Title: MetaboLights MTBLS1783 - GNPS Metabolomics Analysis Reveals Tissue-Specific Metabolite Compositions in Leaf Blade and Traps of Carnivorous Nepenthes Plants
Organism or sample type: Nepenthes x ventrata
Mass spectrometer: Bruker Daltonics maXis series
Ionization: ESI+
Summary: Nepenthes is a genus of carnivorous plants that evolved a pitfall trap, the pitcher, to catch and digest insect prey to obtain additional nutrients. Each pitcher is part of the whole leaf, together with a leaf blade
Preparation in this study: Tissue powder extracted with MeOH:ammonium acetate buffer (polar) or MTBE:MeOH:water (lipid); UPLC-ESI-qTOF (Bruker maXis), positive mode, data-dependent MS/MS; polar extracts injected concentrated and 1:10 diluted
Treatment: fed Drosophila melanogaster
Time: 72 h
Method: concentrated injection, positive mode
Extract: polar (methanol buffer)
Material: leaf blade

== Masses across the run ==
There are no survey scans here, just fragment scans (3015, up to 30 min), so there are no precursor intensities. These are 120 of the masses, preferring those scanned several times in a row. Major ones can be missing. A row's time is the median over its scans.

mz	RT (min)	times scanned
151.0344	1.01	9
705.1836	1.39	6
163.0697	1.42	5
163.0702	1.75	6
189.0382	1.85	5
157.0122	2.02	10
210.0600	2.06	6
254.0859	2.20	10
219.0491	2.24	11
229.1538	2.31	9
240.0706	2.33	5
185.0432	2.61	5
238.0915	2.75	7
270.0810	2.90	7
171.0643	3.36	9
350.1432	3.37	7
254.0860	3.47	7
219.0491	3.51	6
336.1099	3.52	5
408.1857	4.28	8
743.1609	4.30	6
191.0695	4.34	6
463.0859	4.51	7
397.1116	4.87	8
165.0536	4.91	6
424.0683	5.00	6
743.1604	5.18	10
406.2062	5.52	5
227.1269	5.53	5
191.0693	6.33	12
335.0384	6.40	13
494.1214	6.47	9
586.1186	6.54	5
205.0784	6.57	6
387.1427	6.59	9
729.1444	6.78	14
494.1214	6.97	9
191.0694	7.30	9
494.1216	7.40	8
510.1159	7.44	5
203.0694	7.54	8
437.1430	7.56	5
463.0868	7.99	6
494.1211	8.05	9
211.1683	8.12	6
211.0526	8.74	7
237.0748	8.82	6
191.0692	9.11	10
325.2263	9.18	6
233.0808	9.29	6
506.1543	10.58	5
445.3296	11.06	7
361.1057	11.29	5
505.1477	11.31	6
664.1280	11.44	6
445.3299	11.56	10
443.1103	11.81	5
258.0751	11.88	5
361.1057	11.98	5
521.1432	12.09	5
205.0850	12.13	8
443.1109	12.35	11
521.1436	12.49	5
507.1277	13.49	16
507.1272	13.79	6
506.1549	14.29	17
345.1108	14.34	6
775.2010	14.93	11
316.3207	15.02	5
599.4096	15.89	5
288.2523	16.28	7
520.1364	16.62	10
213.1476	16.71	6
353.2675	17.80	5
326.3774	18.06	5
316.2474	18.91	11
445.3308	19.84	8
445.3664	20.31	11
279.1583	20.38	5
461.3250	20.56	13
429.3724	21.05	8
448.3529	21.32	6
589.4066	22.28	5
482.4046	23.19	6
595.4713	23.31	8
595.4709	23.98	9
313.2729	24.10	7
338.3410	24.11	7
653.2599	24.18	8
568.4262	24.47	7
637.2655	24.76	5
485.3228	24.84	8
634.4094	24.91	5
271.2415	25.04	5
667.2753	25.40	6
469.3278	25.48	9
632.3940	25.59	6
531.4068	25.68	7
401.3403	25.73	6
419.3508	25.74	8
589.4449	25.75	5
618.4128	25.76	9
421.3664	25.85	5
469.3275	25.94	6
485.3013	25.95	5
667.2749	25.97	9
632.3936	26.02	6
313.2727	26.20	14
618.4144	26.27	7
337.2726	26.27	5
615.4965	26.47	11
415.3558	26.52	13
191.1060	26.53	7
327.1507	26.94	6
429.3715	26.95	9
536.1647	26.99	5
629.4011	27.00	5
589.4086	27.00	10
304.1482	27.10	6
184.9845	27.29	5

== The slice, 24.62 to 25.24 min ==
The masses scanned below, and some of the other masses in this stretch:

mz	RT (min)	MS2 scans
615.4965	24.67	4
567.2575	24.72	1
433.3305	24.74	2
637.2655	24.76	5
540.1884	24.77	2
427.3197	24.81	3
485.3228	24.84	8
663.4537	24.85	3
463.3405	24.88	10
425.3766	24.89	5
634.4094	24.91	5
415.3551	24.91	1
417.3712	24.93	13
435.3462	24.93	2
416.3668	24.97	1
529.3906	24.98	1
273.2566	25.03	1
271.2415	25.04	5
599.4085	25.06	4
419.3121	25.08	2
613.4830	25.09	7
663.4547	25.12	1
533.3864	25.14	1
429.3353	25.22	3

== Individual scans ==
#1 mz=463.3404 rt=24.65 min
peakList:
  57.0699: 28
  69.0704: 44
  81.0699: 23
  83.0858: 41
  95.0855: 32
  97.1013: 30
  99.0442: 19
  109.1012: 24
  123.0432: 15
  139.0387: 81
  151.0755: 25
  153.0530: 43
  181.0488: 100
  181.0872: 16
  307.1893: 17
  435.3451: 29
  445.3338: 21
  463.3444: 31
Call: Assigned ions: 181.0488 C9H9O4+, 139.0387 C7H7O3+, 83.0858 C6H11+, 69.0704 C5H9+. The ion is C28H47O5+. Confidence 0.98.

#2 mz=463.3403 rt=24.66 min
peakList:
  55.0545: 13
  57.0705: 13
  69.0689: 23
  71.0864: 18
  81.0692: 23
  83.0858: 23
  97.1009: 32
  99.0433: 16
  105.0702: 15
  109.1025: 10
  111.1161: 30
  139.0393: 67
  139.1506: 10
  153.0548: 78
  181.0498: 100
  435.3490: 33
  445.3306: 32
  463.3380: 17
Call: Fragment formulas: 445.3306 C28H45O4+, 181.0498 C9H9O4+, 153.0548 C8H9O3+, 139.0393 C7H7O3+, 111.1161 C8H15+, 97.1009 C7H13+. The ion is C28H47O5+. Confidence 0.98.

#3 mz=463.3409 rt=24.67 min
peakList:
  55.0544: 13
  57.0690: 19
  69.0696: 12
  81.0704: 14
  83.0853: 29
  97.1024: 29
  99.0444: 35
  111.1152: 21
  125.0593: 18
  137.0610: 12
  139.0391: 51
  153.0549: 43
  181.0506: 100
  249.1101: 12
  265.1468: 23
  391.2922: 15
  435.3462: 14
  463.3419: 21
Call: Losses from the precursor: CO to 435.3462. Assigned product ions: 153.0549 C8H9O3+, 139.0391 C7H7O3+, 125.0593 C7H9O2+, 99.0444 C5H7O2+, 83.0853 C6H11+, 57.0690 C4H9+. The ion is C28H47O5+. Confidence 0.98.

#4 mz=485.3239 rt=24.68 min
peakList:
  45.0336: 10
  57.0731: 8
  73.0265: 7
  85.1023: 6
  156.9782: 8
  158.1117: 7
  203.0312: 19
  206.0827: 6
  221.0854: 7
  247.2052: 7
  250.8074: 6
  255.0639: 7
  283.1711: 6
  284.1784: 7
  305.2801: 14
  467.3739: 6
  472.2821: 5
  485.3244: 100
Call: Ion formula probably C28H46NaO5+. Another ion of the same compound would help confirm this.

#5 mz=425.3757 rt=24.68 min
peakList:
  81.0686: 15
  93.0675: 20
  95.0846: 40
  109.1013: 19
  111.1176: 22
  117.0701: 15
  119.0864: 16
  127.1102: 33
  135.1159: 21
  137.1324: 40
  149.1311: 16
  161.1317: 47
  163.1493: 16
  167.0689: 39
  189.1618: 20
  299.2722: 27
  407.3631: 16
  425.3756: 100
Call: Peaks explained: 161.1317 C12H17+, 137.1324 C10H17+, 95.0846 C7H11+. The ion is C30H49O+.

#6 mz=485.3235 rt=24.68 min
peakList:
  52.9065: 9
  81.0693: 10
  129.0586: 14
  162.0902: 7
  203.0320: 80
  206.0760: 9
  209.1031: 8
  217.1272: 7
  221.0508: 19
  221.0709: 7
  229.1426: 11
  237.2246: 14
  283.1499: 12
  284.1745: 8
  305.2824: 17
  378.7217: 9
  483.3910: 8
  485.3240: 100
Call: The ion is C28H46NaO5+. Another ion of the same compound would help confirm this. Confidence 0.92.

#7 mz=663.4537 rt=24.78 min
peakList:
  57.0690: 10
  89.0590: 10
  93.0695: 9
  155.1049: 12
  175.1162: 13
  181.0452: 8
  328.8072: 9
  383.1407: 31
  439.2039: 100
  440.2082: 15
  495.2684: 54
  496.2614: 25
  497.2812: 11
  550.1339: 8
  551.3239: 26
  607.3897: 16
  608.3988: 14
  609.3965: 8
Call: Assigned ions: 439.2039 C26H32O4P+, 383.1407 C22H24O4P+. Ion formula probably C42H64O4P+. Confidence 0.81. Class: Organic phosphoric acids and derivatives.
Possible structures for C42H63O4P [M+H]+ (probability):
Tris(2,4-di-tert-butylphenyl)phosphate, CC(C)(C)c1ccc(OP(=O)(Oc2ccc(C(C)(C)C)cc2C(C)(C)C)Oc2ccc(C(C)(C)C)cc2C(C)(C)C)c(C(C)(C)C)c1 (0.16)
tris(2,6-ditert-butylphenyl) phosphate, CC(C)(C)c1cccc(C(C)(C)C)c1OP(=O)(Oc1c(C(C)(C)C)cccc1C(C)(C)C)Oc1c(C(C)(C)C)cccc1C(C)(C)C (0.05)
not listed (0.79)

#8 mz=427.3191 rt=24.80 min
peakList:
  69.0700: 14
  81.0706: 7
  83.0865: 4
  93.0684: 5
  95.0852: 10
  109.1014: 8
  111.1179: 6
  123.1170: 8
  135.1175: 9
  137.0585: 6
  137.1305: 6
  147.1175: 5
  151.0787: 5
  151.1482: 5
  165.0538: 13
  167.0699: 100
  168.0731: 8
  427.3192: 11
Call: Peaks explained: 167.0699 C9H11O3+, 165.0538 C9H9O3+, 69.0700 C5H9+. Tentatively CC(C)=CCCC(C)=CCCC(C)=CCCC1(C)CCc2c(C)c(C)c(O)c(O)c2O1 or a related isomer (C28H42O3, [M+H]+). Confidence 0.51.

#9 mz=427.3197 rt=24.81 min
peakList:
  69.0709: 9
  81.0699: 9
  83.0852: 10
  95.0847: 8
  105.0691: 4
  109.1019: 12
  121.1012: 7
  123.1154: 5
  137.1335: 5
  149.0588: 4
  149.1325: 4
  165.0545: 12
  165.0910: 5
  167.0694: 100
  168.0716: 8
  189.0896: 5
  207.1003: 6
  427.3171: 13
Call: Fragments: 167.0694 C9H11O3+, 109.1019 C8H13+. Tentatively CC(C)=CCCC(C)=CCCC(C)=CCCC1(C)CCc2c(C)c(C)c(O)c(O)c2O1 or a related isomer (C28H42O3, [M+H]+). Confidence 0.51.

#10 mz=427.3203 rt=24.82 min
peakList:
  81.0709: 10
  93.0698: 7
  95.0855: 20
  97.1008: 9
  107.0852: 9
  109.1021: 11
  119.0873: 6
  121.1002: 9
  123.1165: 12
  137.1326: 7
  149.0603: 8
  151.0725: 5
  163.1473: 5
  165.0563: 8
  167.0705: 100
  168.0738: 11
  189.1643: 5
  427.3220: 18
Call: Fragment formulas: 167.0705 C9H11O3+, 123.1165 C9H15+, 107.0852 C8H11+, 95.0855 C7H11+. Tentatively CC(C)=CCCC(C)=CCCC(C)=CCCC1(C)CCc2c(C)c(C)c(O)c(O)c2O1 or a related isomer (C28H42O3, [M+H]+). Confidence 0.51.

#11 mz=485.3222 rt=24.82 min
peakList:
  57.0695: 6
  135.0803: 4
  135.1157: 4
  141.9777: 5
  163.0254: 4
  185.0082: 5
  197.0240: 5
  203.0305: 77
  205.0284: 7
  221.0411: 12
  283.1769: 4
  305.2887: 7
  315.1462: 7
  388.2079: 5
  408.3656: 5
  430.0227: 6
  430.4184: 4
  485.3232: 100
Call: The ion is C28H46NaO5+. Another ion of the same compound would help confirm this. Confidence 0.97.

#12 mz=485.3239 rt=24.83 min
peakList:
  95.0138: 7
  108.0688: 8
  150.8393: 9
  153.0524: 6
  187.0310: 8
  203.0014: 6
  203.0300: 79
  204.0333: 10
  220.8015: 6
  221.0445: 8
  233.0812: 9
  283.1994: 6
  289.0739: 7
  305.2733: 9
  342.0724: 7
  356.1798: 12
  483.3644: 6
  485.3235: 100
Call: The ion is C28H46NaO5+. Another ion of the same compound would help confirm this.

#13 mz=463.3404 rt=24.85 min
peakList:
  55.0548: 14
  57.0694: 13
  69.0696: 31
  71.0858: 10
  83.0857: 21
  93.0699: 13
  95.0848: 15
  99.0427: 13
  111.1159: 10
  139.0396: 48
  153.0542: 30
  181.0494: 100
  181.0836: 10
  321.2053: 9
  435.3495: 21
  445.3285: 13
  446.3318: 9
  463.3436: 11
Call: Fragment formulas: 181.0494 C9H9O4+, 139.0396 C7H7O3+, 69.0696 C5H9+. The ion is C28H47O5+. Confidence 0.98.

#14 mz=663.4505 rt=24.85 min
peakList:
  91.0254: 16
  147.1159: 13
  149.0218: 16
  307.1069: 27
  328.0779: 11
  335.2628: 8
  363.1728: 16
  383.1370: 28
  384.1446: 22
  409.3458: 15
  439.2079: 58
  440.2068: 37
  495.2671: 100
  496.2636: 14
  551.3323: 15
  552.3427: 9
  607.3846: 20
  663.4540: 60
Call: Peaks explained: 409.3458 C29H45O+, 363.1728 C27H23O+, 147.1159 C11H15+. Ion C42H64O4P+, likely [M+H]+ of C42H63O4P; structure open.

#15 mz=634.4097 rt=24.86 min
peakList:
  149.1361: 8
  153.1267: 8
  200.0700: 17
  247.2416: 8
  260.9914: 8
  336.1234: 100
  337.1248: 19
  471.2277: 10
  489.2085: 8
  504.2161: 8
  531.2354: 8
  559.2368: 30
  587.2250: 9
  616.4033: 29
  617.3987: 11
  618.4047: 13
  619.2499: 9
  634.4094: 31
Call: Ion formula probably C39H56NO6+. A better scan would help confirm this. Confidence 0.75.

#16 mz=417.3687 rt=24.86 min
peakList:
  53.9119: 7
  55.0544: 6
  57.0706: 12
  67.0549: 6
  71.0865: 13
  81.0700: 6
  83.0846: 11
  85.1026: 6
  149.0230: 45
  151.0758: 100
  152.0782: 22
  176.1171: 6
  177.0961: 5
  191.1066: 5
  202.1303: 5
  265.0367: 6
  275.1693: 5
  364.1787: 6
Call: By mass alone: 81.0700 C6H9+, 55.0544 C4H7+. Formula: undetermined. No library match.

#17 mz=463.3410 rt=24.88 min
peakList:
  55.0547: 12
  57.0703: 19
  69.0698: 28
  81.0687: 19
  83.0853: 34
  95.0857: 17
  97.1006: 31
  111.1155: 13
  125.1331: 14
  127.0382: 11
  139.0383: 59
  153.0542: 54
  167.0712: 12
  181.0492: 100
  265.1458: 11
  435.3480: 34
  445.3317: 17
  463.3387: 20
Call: Assigned product ions: 181.0492 C9H9O4+, 153.0542 C8H9O3+, 139.0383 C7H7O3+. The ion is C28H47O5+. Confidence 0.98.

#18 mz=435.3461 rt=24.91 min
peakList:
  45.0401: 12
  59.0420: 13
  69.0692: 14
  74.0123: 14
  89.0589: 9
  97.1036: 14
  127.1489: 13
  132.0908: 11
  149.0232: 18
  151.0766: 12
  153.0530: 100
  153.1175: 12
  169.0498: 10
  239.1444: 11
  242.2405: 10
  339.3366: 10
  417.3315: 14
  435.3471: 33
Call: Ion formula probably C27H47O4+. Much of the strong signal is not assigned to this ion.

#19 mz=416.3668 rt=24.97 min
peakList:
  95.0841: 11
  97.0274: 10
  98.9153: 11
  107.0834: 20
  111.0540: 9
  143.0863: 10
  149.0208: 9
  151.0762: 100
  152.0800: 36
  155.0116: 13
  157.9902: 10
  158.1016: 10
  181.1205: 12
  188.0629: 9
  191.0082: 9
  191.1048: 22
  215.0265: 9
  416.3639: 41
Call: Formula: undetermined. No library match.

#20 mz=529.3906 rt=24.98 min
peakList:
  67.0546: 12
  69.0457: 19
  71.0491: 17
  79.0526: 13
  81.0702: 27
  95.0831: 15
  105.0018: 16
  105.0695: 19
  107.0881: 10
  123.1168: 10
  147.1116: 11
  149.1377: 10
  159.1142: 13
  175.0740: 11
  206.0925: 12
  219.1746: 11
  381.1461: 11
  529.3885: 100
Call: By mass alone: 123.1168 C9H15+, 105.0695 C8H9+, 81.0702 C6H9+, 71.0491 C4H7O+, 67.0546 C5H7+. Formula: undetermined. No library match.

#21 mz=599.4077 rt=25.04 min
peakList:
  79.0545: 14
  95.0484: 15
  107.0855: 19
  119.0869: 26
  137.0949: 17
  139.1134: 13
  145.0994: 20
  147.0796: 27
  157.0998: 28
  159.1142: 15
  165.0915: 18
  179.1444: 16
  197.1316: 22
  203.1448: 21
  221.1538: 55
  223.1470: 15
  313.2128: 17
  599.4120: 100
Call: By mass alone: 107.0855 C8H11+, 79.0545 C6H7+. Formula: undetermined. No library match.

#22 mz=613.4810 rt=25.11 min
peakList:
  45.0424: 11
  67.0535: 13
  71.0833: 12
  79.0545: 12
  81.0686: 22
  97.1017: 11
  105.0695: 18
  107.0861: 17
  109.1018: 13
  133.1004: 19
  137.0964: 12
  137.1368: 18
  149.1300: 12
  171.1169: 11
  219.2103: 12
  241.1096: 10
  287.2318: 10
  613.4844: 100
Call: Fragments: 133.1004 C10H13+, 109.1018 C8H13+, 107.0861 C8H11+, 105.0695 C8H9+. The ion is C39H65O5+.

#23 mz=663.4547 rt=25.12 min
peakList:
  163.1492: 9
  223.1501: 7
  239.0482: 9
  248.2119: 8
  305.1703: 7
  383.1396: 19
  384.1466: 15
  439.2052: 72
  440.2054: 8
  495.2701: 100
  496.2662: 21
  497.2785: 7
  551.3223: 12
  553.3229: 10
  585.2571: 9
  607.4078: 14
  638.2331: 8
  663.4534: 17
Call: The ion is C42H64O4P+. A better scan would help confirm this.

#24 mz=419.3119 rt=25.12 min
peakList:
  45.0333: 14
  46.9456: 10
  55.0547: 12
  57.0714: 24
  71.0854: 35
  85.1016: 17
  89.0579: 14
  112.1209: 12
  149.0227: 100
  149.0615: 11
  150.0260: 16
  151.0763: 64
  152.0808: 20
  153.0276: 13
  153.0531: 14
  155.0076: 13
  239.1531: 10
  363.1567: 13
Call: Fragments: 85.1016 C6H13+, 71.0854 C5H11+, 55.0547 C4H7+, 45.0333 C2H5O+. Ion formula probably C24H44NaO4+.

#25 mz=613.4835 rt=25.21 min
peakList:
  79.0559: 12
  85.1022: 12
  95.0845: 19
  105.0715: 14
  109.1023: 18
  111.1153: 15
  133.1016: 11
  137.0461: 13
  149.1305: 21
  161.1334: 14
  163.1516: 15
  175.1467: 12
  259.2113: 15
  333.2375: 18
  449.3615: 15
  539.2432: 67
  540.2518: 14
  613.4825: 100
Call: Ion formula probably C39H65O5+. A better scan would help confirm this. Much of the strong signal is not assigned to this ion.

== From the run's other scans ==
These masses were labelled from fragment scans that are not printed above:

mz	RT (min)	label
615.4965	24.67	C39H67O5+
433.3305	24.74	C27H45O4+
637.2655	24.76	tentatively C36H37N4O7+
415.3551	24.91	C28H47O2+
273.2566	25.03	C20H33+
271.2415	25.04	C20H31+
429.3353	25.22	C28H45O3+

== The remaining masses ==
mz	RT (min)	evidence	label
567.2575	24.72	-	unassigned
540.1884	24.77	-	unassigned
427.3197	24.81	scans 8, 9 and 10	tentatively CC(C)=CCCC(C)=CCCC(C)=CCCC1(C)CCc2c(C)c(C)c(O)c(O)c2O1 or an isomer, C28H42O3 [M+H]+
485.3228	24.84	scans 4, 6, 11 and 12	tentatively C28H46NaO5+
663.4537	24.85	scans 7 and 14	probably C42H63O4P [M+H]+
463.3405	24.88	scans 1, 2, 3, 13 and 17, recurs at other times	C28H47O5+ (perhaps background, or a peak's tail)
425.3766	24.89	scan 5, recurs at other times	probably C30H49O+ (perhaps background, or a peak's tail)
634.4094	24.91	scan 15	tentatively C39H56NO6+
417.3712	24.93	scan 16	unassigned
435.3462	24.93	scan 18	tentatively C27H47O4+ (the spectrum may be mixed)
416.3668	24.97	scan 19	unassigned
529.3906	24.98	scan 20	unassigned
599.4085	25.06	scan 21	unassigned
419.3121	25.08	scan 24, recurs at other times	tentatively C24H44NaO4+ (perhaps background, or a peak's tail)
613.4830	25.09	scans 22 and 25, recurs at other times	probably C39H65O5+ (perhaps background, or a peak's tail)
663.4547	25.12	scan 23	probably C42H64O4P+
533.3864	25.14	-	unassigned